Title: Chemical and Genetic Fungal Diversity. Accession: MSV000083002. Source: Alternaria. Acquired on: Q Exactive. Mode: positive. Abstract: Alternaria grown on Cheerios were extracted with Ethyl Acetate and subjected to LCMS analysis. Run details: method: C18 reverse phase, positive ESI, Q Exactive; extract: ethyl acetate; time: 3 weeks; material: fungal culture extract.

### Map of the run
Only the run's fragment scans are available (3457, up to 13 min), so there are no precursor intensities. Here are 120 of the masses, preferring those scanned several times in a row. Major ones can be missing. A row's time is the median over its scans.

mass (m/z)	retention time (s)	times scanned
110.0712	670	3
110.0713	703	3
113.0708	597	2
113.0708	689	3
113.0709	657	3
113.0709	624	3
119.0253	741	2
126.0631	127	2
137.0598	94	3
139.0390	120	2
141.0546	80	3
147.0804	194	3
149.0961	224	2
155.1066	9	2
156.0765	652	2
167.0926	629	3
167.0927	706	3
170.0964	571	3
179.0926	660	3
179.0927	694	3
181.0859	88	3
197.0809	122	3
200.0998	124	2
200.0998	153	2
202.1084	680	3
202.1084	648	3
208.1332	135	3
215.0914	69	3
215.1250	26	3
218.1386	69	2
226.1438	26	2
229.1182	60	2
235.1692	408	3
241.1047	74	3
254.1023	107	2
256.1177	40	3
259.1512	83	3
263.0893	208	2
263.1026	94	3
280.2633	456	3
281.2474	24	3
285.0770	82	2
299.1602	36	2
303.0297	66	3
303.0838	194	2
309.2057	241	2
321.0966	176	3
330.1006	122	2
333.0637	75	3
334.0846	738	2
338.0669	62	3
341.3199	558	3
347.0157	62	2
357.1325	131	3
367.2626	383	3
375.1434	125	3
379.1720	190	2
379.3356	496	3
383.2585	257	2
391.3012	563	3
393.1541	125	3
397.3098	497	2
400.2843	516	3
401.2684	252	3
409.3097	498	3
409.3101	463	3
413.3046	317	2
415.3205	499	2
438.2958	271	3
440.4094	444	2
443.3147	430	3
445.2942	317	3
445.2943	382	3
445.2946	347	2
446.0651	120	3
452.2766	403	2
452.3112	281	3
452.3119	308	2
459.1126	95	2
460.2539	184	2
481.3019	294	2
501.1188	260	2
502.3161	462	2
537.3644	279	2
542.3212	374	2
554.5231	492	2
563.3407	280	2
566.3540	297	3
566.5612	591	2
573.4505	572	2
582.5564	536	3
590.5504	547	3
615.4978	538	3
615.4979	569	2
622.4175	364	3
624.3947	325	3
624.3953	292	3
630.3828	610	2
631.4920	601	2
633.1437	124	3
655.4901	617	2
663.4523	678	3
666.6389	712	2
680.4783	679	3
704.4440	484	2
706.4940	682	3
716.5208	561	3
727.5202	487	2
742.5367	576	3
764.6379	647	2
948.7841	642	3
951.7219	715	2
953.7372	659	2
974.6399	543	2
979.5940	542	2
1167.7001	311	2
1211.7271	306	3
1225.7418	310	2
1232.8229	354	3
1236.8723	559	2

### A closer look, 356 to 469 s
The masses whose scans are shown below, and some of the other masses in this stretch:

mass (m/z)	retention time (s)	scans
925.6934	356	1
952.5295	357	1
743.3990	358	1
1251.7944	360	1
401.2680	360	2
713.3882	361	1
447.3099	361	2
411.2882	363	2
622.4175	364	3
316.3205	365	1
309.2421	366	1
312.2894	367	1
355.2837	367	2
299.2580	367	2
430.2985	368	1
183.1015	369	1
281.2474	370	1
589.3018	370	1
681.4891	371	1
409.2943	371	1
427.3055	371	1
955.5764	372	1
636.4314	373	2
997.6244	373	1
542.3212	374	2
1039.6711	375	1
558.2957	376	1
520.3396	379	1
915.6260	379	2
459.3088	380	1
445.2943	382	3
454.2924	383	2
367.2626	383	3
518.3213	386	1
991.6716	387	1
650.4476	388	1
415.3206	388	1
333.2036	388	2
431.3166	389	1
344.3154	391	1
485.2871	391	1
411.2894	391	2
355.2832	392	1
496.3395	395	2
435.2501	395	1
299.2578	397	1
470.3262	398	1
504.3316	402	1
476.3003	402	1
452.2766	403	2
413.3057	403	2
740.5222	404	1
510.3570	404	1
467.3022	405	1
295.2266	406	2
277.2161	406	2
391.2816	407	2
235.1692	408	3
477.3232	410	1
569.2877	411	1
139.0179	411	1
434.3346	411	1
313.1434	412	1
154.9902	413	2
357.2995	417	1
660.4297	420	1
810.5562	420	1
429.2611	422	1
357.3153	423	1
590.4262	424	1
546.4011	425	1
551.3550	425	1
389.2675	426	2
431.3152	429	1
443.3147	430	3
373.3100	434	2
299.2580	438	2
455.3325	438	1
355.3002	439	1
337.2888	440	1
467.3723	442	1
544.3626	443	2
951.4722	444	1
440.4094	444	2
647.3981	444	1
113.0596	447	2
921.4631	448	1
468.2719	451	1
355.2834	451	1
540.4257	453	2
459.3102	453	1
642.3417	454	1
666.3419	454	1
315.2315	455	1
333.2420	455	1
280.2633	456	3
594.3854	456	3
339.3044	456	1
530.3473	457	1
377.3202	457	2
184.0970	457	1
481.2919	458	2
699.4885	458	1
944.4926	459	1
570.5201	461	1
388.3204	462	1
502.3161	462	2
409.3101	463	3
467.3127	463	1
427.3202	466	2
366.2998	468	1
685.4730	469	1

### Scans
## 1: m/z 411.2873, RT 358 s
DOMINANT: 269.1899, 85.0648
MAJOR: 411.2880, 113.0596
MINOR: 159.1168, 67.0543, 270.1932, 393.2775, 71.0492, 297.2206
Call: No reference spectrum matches. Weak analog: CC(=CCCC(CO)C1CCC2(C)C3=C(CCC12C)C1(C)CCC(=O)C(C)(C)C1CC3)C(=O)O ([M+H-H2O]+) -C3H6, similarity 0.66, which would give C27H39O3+. Ranked ion formulas (unconfirmed): C25H40NaO3+, score 0.10. Mass differences fit H2O to 393.2775. By mass alone: 159.1168 C12H15+, 113.0596 C6H9O2+, 85.0648 C5H9O+, 71.0492 C4H7O+, 67.0543 C5H7+.

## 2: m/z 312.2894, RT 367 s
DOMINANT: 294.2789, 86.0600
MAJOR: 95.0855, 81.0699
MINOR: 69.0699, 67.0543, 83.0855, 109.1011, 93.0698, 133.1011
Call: Tentatively the lipid SPB 19:2;O2 (C19H37NO2, [M+H]+). Estimated probability 0.88.
Peak assignments:
67.0543: C5H7+
69.0699: C5H9+
81.0699: C6H9+
83.0855: C6H11+
86.0600: C4H8NO+
93.0698: C7H9+
95.0855: C7H11+
109.1011: C8H13+
133.1011: C10H13+
294.2789: C19H36NO+ (loss of H2O)

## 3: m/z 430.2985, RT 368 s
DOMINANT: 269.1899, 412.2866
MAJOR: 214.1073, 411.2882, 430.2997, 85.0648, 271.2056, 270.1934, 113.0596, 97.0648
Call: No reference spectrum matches. Ranked ion formulas (unconfirmed): C23H44NO4S+, score 0.58. Top candidate: [M+H]+ of C23H43NO4S. Assuming C23H44NO4S+: assigned product ions: 412.2866 C23H42NO3S+, 214.1073 C10H16NO4+, 113.0596 C6H9O2+, 97.0648 C6H9O+, 85.0648 C5H9O+.

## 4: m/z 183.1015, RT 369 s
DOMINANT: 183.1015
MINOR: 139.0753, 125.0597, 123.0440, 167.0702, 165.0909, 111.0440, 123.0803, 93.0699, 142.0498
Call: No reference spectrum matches. No formula scored well. Mass differences fit H2O to 165.0909, C2H4O2 to 123.0803. By mass alone: 125.0597 C7H9O2+, 123.0803 C8H11O+, 123.0440 C7H7O2+, 111.0440 C6H7O2+, 93.0699 C7H9+.

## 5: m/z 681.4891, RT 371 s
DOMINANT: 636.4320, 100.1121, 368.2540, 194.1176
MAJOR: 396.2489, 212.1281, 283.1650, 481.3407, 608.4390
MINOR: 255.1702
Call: Best ion formula, uncertain: C34H69N2O11+. Another ion of the same compound would help confirm this. Estimated probability 0.69.
Peak assignments:
100.1121: C6H14N+
194.1176: C11H16NO2+
212.1281: C11H18NO3+
255.1702: C13H23N2O3+
283.1650: C14H23N2O4+
608.4390: C34H60N2O7+•
636.4320: C32H62NO11+ (loss of C2H7N)

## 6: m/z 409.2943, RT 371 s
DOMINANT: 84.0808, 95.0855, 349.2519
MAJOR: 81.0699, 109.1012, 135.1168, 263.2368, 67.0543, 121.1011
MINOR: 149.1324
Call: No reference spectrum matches. No formula scored well. Mass differences fit C6H10O4 to 263.2368. By mass alone: 149.1324 C11H17+, 135.1168 C10H15+, 121.1011 C9H13+, 109.1012 C8H13+, 95.0855 C7H11+, 84.0808 C5H10N+, 81.0699 C6H9+, 67.0543 C5H7+. Often a marker: 84.0808 (lysine or pipecolate immonium); isomers are possible.

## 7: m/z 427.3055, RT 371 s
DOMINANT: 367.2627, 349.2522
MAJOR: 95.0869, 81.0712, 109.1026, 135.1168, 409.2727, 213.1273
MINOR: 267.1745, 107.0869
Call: Best ion formula, uncertain: C24H43O6+. A better scan would help confirm this.

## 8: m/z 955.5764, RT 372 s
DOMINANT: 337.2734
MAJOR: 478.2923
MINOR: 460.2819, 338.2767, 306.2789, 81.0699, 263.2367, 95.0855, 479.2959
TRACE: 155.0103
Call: Best ion formula, uncertain: C46H89N2O14P2+. Estimated probability 0.82. Class: Glycerophospholipids.
Peak assignments:
81.0699: C6H9+
95.0855: C7H11+
155.0103: C3H8O5P+
263.2367: C18H31O+
306.2789: C20H36NO+
337.2734: C21H37O3+
460.2819: C23H43NO6P+
478.2923: C23H45NO7P+

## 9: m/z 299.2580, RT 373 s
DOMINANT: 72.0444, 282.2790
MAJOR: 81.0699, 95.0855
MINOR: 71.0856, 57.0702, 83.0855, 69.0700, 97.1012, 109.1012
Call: C18H35O3+; most likely C18H34O3 as [M+H]+. No structure assigned. Estimated probability 0.74.
Structure candidates for C18H34O3 [M+H]+, most likely first:
FA 18:1+1O, CCCCCCCCC1OC1CCCCCCCC(=O)O, p=0.08
not listed, p=0.92
Peak assignments:
57.0702: C4H9+
69.0700: C5H9+
71.0856: C5H11+
81.0699: C6H9+
83.0855: C6H11+
95.0855: C7H11+
97.1012: C7H13+
109.1012: C8H13+

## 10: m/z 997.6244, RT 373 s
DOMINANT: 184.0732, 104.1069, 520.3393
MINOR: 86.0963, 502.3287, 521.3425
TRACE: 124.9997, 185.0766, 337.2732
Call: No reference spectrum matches. No formula scored well. By mass alone: 104.1069 C5H14NO+, 86.0963 C5H12N+. Often a marker: 104.1069 (choline); isomers are possible.

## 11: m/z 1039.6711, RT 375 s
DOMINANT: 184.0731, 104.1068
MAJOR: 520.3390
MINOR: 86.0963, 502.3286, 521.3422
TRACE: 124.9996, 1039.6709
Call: Best ion formula, uncertain: C52H101N2O14P2+. Estimated probability 0.84. Class: Glycerophospholipids.
Peak assignments:
86.0963: C5H12N+
104.1068: C5H14NO+
124.9996: C2H6O4P+
184.0731: C5H15NO4P+
502.3286: C26H49NO6P+
1039.6709: C52H101N2O14P2+ (precursor)

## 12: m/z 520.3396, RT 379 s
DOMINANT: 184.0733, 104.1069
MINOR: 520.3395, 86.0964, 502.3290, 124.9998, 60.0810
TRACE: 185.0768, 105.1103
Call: [M+H]+ of LPC 18:2, C26H50NO7P (rule-based lipid annotation). The chain is known only by its carbons and double bonds.
Peak assignments:
60.0810: C3H10N+
86.0964: C5H12N+
104.1069: C5H14NO+
124.9998: C2H6O4P+
184.0733: C5H15NO4P+
502.3290: C26H49NO6P+ (loss of H2O)
520.3395: C26H51NO7P+ (precursor)

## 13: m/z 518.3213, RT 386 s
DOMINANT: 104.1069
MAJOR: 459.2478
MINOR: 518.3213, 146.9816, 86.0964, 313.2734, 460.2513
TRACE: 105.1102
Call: [M+Na]+ of LPC 16:0, C24H50NO7P; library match, given at the level the spectrum supports. Class: lysophosphatidylcholine.
Peak assignments:
86.0964: C5H12N+
104.1069: C5H14NO+
146.9816: C2H5NaO4P+
313.2734: C19H37O3+
459.2478: C21H41NaO7P+ (loss of C3H9N)
518.3213: C24H50NNaO7P+ (precursor)

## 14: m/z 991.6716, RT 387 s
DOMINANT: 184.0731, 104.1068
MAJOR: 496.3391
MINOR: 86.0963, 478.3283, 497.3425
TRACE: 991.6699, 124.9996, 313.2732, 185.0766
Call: Elutes with scan 13, and the two masses fit one molecule, C24H50NO7P, as [M+Na]+ there and [2M+H]+ here. That would make the ion C48H101N2O14P2+.
Peak assignments:
86.0963: C5H12N+
104.1068: C5H14NO+
184.0731: C5H15NO4P+
478.3283: C24H49NO6P+
496.3391: C24H51NO7P+
991.6699: C48H101N2O14P2+ (precursor)

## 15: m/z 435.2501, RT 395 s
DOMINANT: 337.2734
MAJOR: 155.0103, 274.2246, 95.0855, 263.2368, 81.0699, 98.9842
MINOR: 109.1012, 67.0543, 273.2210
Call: C21H40O7P+; most likely C21H39O7P as [M+H]+. No structure assigned. Estimated probability 0.92. Class: Glycerophospholipids.
Peak assignments:
67.0543: C5H7+
81.0699: C6H9+
95.0855: C7H11+
98.9842: H4O4P+
109.1012: C8H13+
155.0103: C3H8O5P+
263.2368: C18H31O+
273.2210: C19H29O+
337.2734: C21H37O3+ (loss of H3PO4)

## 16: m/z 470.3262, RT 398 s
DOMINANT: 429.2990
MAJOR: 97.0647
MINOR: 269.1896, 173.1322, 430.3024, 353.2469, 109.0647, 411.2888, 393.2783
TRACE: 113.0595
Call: Ion formula C29H44NO4+; adduct and structure open. Another ion of the same compound would help confirm this. Estimated probability 0.92.
Peak assignments:
97.0647: C6H9O+
109.0647: C7H9O+
113.0595: C6H9O2+
173.1322: C13H17+
269.1896: C19H25O+
353.2469: C24H33O2+
393.2783: C27H37O2+ (loss of C2H7NO2)
411.2888: C27H39O3+ (loss of C2H5NO)
429.2990: C27H41O4+ (loss of C2H3N)

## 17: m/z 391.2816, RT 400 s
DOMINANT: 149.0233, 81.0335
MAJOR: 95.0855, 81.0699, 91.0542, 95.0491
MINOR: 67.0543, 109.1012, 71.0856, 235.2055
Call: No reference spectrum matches. Ranked ion formulas (unconfirmed): C22H40NaO4+, score 0.11. By mass alone: 109.1012 C8H13+, 95.0855 C7H11+, 95.0491 C6H7O+, 91.0542 C7H7+, 81.0699 C6H9+, 81.0335 C5H5O+, 71.0856 C5H11+, 67.0543 C5H7+. Often a marker: 91.0542 (benzyl or tropylium); isomers are possible.

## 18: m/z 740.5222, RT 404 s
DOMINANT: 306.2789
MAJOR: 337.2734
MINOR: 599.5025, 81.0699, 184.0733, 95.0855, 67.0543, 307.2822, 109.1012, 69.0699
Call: Ion formula C41H75NO8P+; adduct and structure open. Estimated probability 0.99. Class: Glycerophospholipids.
Peak assignments:
67.0543: C5H7+
69.0699: C5H9+
81.0699: C6H9+
95.0855: C7H11+
109.1012: C8H13+
184.0733: C5H15NO4P+
306.2789: C20H36NO+
337.2734: C21H37O3+
599.5025: C39H67O4+

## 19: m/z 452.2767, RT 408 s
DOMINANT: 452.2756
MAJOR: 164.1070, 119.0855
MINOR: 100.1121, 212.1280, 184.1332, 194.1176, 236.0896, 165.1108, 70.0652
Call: C26H39NNaO4+; most likely C26H39NO4 as [M+Na]+. No structure assigned. A better scan would help confirm this. Estimated probability 0.84.
Peak assignments:
70.0652: C4H8N+
100.1121: C6H14N+
119.0855: C9H11+
164.1070: C10H14NO+
184.1332: C10H18NO2+
194.1176: C11H16NO2+
212.1280: C11H18NO3+
236.0896: C10H15NNaO4+
452.2756: C26H39NNaO4+ (precursor)

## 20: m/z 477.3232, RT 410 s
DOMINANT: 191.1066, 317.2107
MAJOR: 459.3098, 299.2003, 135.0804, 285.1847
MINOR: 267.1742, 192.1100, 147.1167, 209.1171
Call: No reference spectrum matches. No formula scored well. By mass alone: 147.1167 C11H15+, 135.0804 C9H11O+.

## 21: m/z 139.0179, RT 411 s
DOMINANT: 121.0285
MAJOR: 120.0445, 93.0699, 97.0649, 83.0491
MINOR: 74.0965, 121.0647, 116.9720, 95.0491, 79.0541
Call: Likely calcium adduct ion: CaC4H7N2O+. A better scan would help confirm this. Estimated probability 0.77.

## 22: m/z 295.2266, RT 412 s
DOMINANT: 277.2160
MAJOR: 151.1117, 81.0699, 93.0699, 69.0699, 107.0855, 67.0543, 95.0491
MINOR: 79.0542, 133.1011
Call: Tentatively the lipid FA 18:3;O (C18H30O3, [M+H]+). Estimated probability 0.56.
Peak assignments:
67.0543: C5H7+
69.0699: C5H9+
79.0542: C6H7+
81.0699: C6H9+
93.0699: C7H9+
95.0491: C6H7O+
107.0855: C8H11+
133.1011: C10H13+
151.1117: C10H15O+
277.2160: C18H29O2+ (loss of H2O)

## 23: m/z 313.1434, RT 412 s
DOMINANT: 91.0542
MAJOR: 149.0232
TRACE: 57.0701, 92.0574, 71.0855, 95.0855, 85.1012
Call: Ion formula C19H21O4+; adduct and structure open. Estimated probability 1.00. Class: Benzene and substituted derivatives.
Peak assignments:
57.0701: C4H9+
91.0542: C7H7+
149.0232: C8H5O3+

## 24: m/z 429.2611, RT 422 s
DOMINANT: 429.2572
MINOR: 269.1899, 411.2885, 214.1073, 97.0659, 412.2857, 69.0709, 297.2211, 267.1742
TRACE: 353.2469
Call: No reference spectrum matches. No formula scored well.

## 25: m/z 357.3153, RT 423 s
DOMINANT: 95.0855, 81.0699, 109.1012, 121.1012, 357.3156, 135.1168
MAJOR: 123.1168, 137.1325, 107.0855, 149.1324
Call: Level 3: related to the [M+H-H2O]+ ion of Allobetulin, CC1(C)CCC23CCC4(C)C(CCC5C6(C)CCC(O)C(C)(C)C6CCC54C)C2C1OC3, with -C5H8 (-68.0626 Da). (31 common, 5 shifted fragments) Ion formula C25H41O+. The formula is firmer than the structure.
Peak assignments:
81.0699: C6H9+
95.0855: C7H11+
107.0855: C8H11+
109.1012: C8H13+
121.1012: C9H13+
123.1168: C9H15+
135.1168: C10H15+
137.1325: C10H17+
149.1324: C11H17+
357.3156: C25H41O+ (precursor)

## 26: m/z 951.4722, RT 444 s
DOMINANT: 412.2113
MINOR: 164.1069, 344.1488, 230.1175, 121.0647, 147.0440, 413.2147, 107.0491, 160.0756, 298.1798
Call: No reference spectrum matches. No formula scored well. By mass alone: 164.1069 C10H14NO+, 121.0647 C8H9O+, 107.0491 C7H7O+.

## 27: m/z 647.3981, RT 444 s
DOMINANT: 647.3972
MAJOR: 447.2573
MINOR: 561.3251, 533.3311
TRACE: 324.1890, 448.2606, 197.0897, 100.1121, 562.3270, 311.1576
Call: C32H56N4NaO8+; most likely C32H56N4O8 as [M+Na]+. No structure assigned. Estimated probability 0.81.
Peak assignments:
100.1121: C6H14N+
197.0897: C7H14N2NaO3+
311.1576: C13H24N2NaO5+
324.1890: C14H27N3NaO4+
447.2573: C21H36N4NaO5+
561.3251: C27H46N4NaO7+ (loss of C5H10O)
647.3972: C32H56N4NaO8+ (precursor)

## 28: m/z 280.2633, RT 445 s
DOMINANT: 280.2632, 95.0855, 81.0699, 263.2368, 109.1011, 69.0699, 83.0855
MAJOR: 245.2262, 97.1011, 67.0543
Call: Tentatively the lipid FA 18:2 amide (C18H33NO, [M+H]+). Estimated probability 0.66.
Peak assignments:
67.0543: C5H7+
69.0699: C5H9+
81.0699: C6H9+
83.0855: C6H11+
95.0855: C7H11+
97.1011: C7H13+
109.1011: C8H13+
245.2262: C18H29+ (loss of H2O + NH3)
263.2368: C18H31O+ (loss of NH3)
280.2632: C18H34NO+ (precursor)

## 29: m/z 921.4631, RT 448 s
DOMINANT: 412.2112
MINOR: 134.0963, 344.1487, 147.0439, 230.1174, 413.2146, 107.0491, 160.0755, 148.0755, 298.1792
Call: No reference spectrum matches. No formula scored well. By mass alone: 134.0963 C9H12N+, 107.0491 C7H7O+.

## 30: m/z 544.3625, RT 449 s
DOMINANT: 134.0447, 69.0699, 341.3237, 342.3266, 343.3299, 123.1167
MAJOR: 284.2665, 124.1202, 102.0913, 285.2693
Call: C32H50NO6+; most likely C32H49NO6 as [M+H]+. No structure assigned. A better scan would help confirm this. Estimated probability 0.83.
Peak assignments:
69.0699: C5H9+
102.0913: C5H12NO+
123.1167: C9H15+
134.0447: C4H8NO4+

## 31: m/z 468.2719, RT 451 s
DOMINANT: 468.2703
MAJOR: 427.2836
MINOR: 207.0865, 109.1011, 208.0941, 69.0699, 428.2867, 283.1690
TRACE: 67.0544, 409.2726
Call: C26H39NNaO5+; most likely C26H39NO5 as [M+Na]+. No structure assigned. Another ion of the same compound would help confirm this. Estimated probability 0.73.
Peak assignments:
67.0544: C5H7+
69.0699: C5H9+
109.1011: C8H13+
208.0941: C9H15NNaO3+
283.1690: C19H23O2+
409.2726: C25H38NaO3+ (loss of CHNO2)
468.2703: C26H39NNaO5+ (precursor)

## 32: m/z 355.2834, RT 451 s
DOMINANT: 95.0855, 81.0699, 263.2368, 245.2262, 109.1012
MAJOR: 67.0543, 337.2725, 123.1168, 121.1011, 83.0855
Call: C21H39O4+; most likely C21H38O4 as [M+H]+. No structure assigned. Estimated probability 0.97.
Peak assignments:
67.0543: C5H7+
81.0699: C6H9+
83.0855: C6H11+
95.0855: C7H11+
109.1012: C8H13+
121.1011: C9H13+
123.1168: C9H15+
245.2262: C18H29+
263.2368: C18H31O+ (loss of C3H8O3)
337.2725: C21H37O3+ (loss of H2O)

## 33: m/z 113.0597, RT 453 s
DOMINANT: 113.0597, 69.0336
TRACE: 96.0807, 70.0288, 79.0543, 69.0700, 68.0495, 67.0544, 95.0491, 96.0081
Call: [M+H-H2O]+ of C6H10O3; best candidate, uncertain: (Hydroxyethyl)methacrylate, C=C(C)C(=O)OCCO. Estimated probability 0.67.
Structure candidates for C6H10O3 [M+H-H2O]+, most likely first:
(Hydroxyethyl)methacrylate, C=C(C)C(=O)OCCO, p=0.67
not listed, p=0.33
Peak assignments:
69.0336: C4H5O+ (loss of C2H4O)
69.0700: C5H9+ (loss of CO2)
113.0597: C6H9O2+ (precursor)

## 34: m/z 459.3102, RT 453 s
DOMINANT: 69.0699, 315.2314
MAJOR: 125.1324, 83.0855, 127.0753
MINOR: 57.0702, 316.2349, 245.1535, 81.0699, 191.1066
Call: [M+H]+ of C28H42O5; a weak lead is Chaxine B, CC(C)C(C)C=CC(C)C1CCC2C(=CC(=O)OC3(C)CCC(O)CC3=O)C(=O)CCC21C or something close to it. Estimated probability 0.52. Class: Prenol lipids.
Structure candidates for C28H42O5 [M+H]+, most likely first:
Chaxine B, CC(C)C(C)C=CC(C)C1CCC2C(=CC(=O)OC3(C)CCC(O)CC3=O)C(=O)CCC21C, p=0.38
CC(C)C(C)C=CC(C)C1CCC2C(=CC(=O)OC3CCC(C)(O)C(=O)C3)C(=O)CCC21C, p=0.22
not listed, p=0.40
Peak assignments:
57.0702: C4H9+
69.0699: C5H9+
81.0699: C6H9+
83.0855: C6H11+
125.1324: C9H17+
127.0753: C7H11O2+
191.1066: C12H15O2+
245.1535: C16H21O2+
315.2314: C21H31O2+

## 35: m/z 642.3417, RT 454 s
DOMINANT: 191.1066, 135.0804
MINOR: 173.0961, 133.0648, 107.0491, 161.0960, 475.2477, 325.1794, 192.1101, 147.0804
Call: [M+NH4]+ of C39H44O7, probably CC(C)(c1ccc(OCC(O)COc2ccc(C(C)(C)c3ccc(OCC4CO4)cc3)cc2)cc1)c1ccc(OCC2CO2)cc1. Estimated probability 0.70. Class: Benzene and substituted derivatives.
Structure candidates for C39H44O7 [M+NH4]+, most likely first:
CC(C)(c1ccc(OCC(O)COc2ccc(C(C)(C)c3ccc(OCC4CO4)cc3)cc2)cc1)c1ccc(OCC2CO2)cc1, p=0.70
not listed, p=0.30
Peak assignments:
107.0491: C7H7O+
133.0648: C9H9O+
135.0804: C9H11O+
147.0804: C10H11O+
161.0960: C11H13O+
173.0961: C12H13O+
191.1066: C12H15O2+
325.1794: C21H25O3+
475.2477: C30H35O5+

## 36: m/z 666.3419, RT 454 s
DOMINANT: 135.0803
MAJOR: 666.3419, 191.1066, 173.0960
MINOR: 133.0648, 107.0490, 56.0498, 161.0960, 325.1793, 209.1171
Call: Best ion formula, uncertain: C41H48NO7+. Estimated probability 0.68.
Peak assignments:
56.0498: C3H6N+
107.0490: C7H7O+
133.0648: C9H9O+
135.0803: C9H11O+
161.0960: C11H13O+
173.0960: C12H13O+
191.1066: C12H15O2+
209.1171: C12H17O3+
325.1793: C21H25O3+
666.3419: C41H48NO7+ (precursor)

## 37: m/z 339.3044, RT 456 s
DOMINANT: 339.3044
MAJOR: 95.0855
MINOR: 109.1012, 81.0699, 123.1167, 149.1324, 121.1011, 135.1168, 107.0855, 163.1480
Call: Best ion formula, uncertain: C25H39+. Estimated probability 0.58.
Structure candidates for C25H42O2 [M+H-2H2O]+, most likely first:
CC(=CCCC(C)C1CCC2(C)CC3(O)C(C)CCC3C(C)=CCC12)CO, p=0.11
CC(=CCCC(C)C1(O)CCC(C)=CCC=C(C)CCC=C(C)CC1)CO, p=0.04
not listed, p=0.85
Peak assignments:
81.0699: C6H9+
95.0855: C7H11+
107.0855: C8H11+
109.1012: C8H13+
121.1011: C9H13+
123.1167: C9H15+
135.1168: C10H15+
149.1324: C11H17+
163.1480: C12H19+
339.3044: C25H39+ (precursor)

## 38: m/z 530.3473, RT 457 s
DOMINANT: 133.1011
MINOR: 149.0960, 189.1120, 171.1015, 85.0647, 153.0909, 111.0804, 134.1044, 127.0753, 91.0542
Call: C31H48NO6+; most likely C31H44O6 as [M+NH4]+. No structure assigned. Estimated probability 0.90. Class: Benzene and substituted derivatives.
Peak assignments:
85.0647: C5H9O+
91.0542: C7H7+
111.0804: C7H11O+
127.0753: C7H11O2+
133.1011: C10H13+
149.0960: C10H13O+
153.0909: C9H13O2+
171.1015: C9H15O3+
189.1120: C9H17O4+

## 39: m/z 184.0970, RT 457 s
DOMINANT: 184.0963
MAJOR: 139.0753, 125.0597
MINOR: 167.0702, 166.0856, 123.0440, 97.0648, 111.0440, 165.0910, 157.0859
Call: Ion formula C9H14NO3+; adduct and structure open. Estimated probability 1.00.
Peak assignments:
97.0648: C6H9O+ (loss of C3H5NO2)
111.0440: C6H7O2+ (loss of C3H7NO)
123.0440: C7H7O2+ (loss of C2H7NO)
125.0597: C7H9O2+ (loss of C2H5NO)
139.0753: C8H11O2+ (loss of CH3NO)
157.0859: C8H13O3+ (loss of HCN)
166.0856: C9H12NO2+ (loss of H2O)
167.0702: C9H11O3+ (loss of NH3)
184.0963: C9H14NO3+ (precursor)

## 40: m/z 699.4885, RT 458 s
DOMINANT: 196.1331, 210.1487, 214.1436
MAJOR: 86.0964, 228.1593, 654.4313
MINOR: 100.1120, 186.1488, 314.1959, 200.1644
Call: Best ion formula, uncertain: C36H67N4O9+. Estimated probability 0.57.
Peak assignments:
86.0964: C5H12N+
100.1120: C6H14N+
186.1488: C10H20NO2+
196.1331: C11H18NO2+
200.1644: C11H22NO2+
210.1487: C12H20NO2+
214.1436: C11H20NO3+
228.1593: C12H22NO3+
314.1959: C16H28NO5+
654.4313: C34H60N3O9+ (loss of C2H7N)

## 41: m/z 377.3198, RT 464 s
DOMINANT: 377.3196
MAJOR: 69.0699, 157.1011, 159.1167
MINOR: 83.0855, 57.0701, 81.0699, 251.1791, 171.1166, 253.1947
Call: Ion formula C28H41+; adduct and structure open. Estimated probability 0.99.
Structure candidates for C28H44O2 [M+H-2H2O]+, most likely first:
CC1=C(C=CC2=CCCC3(C)C2CCC3C(C)C=CC(C)C(C)C)CC(O)CC1O, p=0.06
CC(C)C(C)C=CC(C)C1CCC2C3=C(CCC21C)C1(C)CCC(O)CC1(O)C=C3 (in silico), p=0.05
not listed, p=0.89
Peak assignments:
57.0701: C4H9+
69.0699: C5H9+
81.0699: C6H9+
83.0855: C6H11+
157.1011: C12H13+
159.1167: C12H15+
171.1166: C13H15+
251.1791: C19H23+
253.1947: C19H25+
377.3196: C28H41+ (precursor)

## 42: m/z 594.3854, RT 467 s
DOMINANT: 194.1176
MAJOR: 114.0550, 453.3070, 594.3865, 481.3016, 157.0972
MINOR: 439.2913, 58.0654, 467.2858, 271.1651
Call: C30H52N5O7+; most likely C30H51N5O7 as [M+H]+. No structure assigned. Estimated probability 0.99. Class: Peptidomimetics.
Structure candidates for C30H51N5O7 [M+H]+, most likely first:
Destruxin B, CCC(C)C1N=C(O)C2CCCN2C(=O)C(CC(C)C)OC(=O)CCN=C(O)C(C)N(C)C(=O)C(C(C)C)N(C)C1=O, p=0.10
Bursaphelocide-B, CCC(C)C1N=C(O)C2CCCN2C(=O)C(C(C)CC)OC(=O)CCN=C(O)C(C)N(C)C(=O)C(C(C)C)N(C)C1=O, p=0.05
not listed, p=0.85
Peak assignments:
58.0654: C3H8N+
114.0550: C5H8NO2+
157.0972: C7H13N2O2+
194.1176: C11H16NO2+
271.1651: C13H23N2O4+
439.2913: C22H39N4O5+
453.3070: C23H41N4O5+
467.2858: C23H39N4O6+
481.3016: C24H41N4O6+
594.3865: C30H52N5O7+ (precursor)

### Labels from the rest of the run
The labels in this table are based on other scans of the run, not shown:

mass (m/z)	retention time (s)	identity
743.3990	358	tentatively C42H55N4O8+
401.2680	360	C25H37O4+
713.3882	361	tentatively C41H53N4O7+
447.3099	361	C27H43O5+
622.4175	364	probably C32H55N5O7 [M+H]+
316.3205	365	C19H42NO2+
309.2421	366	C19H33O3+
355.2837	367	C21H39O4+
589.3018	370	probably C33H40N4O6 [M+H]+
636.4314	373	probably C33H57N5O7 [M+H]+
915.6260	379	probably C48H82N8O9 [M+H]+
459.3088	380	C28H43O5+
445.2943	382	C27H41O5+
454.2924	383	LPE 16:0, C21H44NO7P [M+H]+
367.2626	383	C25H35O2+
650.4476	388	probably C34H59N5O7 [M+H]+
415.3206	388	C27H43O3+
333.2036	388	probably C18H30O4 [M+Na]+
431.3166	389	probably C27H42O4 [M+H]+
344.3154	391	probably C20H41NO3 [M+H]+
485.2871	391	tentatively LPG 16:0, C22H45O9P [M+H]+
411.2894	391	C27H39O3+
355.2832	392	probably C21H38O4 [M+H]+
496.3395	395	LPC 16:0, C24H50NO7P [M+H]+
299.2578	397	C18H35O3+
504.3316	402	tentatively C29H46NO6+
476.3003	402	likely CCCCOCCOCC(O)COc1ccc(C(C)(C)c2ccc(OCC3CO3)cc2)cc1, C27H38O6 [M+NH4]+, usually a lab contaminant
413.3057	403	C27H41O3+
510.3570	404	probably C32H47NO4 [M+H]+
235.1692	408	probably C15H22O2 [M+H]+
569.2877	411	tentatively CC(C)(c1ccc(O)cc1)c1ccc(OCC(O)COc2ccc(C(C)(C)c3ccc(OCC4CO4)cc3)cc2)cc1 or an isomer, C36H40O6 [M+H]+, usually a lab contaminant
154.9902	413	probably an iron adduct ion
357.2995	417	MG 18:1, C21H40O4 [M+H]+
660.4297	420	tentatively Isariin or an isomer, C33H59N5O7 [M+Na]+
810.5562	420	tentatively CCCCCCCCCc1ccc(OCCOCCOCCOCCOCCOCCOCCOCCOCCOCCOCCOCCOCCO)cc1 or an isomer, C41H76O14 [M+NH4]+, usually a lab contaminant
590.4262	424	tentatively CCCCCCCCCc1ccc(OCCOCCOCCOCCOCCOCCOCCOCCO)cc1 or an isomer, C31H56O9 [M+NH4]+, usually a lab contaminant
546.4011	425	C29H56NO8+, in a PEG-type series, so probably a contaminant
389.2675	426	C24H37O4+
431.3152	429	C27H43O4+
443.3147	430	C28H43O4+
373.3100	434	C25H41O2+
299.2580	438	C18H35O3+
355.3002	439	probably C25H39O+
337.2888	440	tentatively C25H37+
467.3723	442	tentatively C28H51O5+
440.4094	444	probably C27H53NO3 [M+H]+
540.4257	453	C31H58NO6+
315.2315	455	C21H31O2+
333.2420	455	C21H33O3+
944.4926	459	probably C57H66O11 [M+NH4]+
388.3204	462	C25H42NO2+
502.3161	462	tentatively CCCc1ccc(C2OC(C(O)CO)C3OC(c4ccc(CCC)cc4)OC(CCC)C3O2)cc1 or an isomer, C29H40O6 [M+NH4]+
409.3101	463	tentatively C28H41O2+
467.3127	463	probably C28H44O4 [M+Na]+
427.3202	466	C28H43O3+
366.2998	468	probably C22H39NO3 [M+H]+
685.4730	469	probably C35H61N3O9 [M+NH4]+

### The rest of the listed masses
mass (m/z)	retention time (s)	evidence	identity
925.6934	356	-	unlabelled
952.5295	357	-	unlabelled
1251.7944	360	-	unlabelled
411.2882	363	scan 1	unlabelled
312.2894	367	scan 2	tentatively SPB 19:2;O2, C19H37NO2 [M+H]+
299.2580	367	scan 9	probably C18H34O3 [M+H]+
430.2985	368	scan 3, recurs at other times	unlabelled (perhaps background, or a peak's tail)
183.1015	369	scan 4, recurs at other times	unlabelled (perhaps background, or a peak's tail)
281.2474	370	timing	probably [M+H-H2O]+ of the molecule that gives 299.2580 (C18H34O3)
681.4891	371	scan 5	tentatively C34H69N2O11+
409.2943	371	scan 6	unlabelled
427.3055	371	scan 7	tentatively C24H43O6+
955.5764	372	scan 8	tentatively C46H89N2O14P2+
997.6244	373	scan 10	unlabelled
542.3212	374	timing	probably [M+Na]+ of the molecule that gives 520.3396 (LPC 18:2)
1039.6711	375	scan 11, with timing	probably [2M+H]+ of the molecule that gives 520.3396 (LPC 18:2)
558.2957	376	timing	probably [M+K]+ of the molecule that gives 520.3396 (LPC 18:2)
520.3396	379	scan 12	LPC 18:2, C26H50NO7P [M+H]+
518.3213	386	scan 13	putatively LPC 16:0, C24H50NO7P [M+Na]+
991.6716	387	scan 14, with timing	probably [2M+H]+ of the molecule that gives 518.3213 (putatively LPC 16:0)
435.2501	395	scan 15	probably C21H39O7P [M+H]+
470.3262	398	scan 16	probably C29H44NO4+
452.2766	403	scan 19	probably C26H39NO4 [M+Na]+
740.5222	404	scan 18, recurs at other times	C41H75NO8P+ (perhaps background, or a peak's tail)
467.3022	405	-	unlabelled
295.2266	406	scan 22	tentatively FA 18:3;O, C18H30O3 [M+H]+
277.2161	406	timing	probably [M+H-H2O]+ of the molecule that gives 295.2266 (tentatively FA 18:3;O)
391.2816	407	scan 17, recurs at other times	unlabelled (perhaps background, or a peak's tail)
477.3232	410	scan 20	unlabelled
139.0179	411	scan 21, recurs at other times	probably a calcium adduct ion (perhaps background, or a peak's tail)
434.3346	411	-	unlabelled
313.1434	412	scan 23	C19H21O4+
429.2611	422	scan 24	unlabelled
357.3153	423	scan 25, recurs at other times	C25H41O+ (perhaps background, or a peak's tail)
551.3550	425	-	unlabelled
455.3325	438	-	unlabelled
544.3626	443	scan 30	probably C32H49NO6 [M+H]+
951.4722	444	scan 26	unlabelled
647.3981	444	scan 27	probably C32H56N4O8 [M+Na]+
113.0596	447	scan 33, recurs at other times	tentatively (Hydroxyethyl)methacrylate, C6H10O3 [M+H-H2O]+, usually a lab contaminant (perhaps background, or a peak's tail)
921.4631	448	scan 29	unlabelled
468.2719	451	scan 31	probably C26H39NO5 [M+Na]+
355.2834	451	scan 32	probably C21H38O4 [M+H]+
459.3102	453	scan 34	tentatively Chaxine B or an isomer, C28H42O5 [M+H]+
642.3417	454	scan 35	likely CC(C)(c1ccc(OCC(O)COc2ccc(C(C)(C)c3ccc(OCC4CO4)cc3)cc2)cc1)c1ccc(OCC2CO2)cc1, C39H44O7 [M+NH4]+, usually a lab contaminant
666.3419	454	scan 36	tentatively C41H48NO7+
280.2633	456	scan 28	tentatively FA 18:2 amide, C18H33NO [M+H]+
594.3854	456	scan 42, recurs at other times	probably C30H51N5O7 [M+H]+ (perhaps background, or a peak's tail)
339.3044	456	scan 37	tentatively C25H39+
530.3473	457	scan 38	probably C31H44O6 [M+NH4]+
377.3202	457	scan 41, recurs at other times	C28H41+ (perhaps background, or a peak's tail)
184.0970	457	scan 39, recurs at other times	C9H14NO3+ (perhaps background, or a peak's tail)
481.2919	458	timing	probably [M+Na]+ of the molecule that gives 459.3102 (tentatively Chaxine B or an isomer)
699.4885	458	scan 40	tentatively C36H67N4O9+
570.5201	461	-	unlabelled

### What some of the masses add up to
- At 367 s, 2 masses probably come from one molecule, C18H34O3: 299.2580 [M+H]+ and 281.2474 [M+H-H2O]+.
- At 379 s, 4 masses probably come from one molecule, LPC 18:2 (C26H50NO7P): 520.3396 [M+H]+, 542.3212 [M+Na]+, 558.2957 [M+K]+ and 1039.6711 [2M+H]+.
- At 386 s, 2 masses probably come from one molecule, putatively LPC 16:0 (C24H50NO7P): 518.3213 [M+Na]+ and 991.6716 [2M+H]+.
- At 406 s, 2 masses probably come from one molecule, tentatively FA 18:3;O (C18H30O3): 295.2266 [M+H]+ and 277.2161 [M+H-H2O]+.
- At 453 s, 2 masses probably come from one molecule, tentatively Chaxine B or an isomer (C28H42O5): 459.3102 [M+H]+ and 481.2919 [M+Na]+.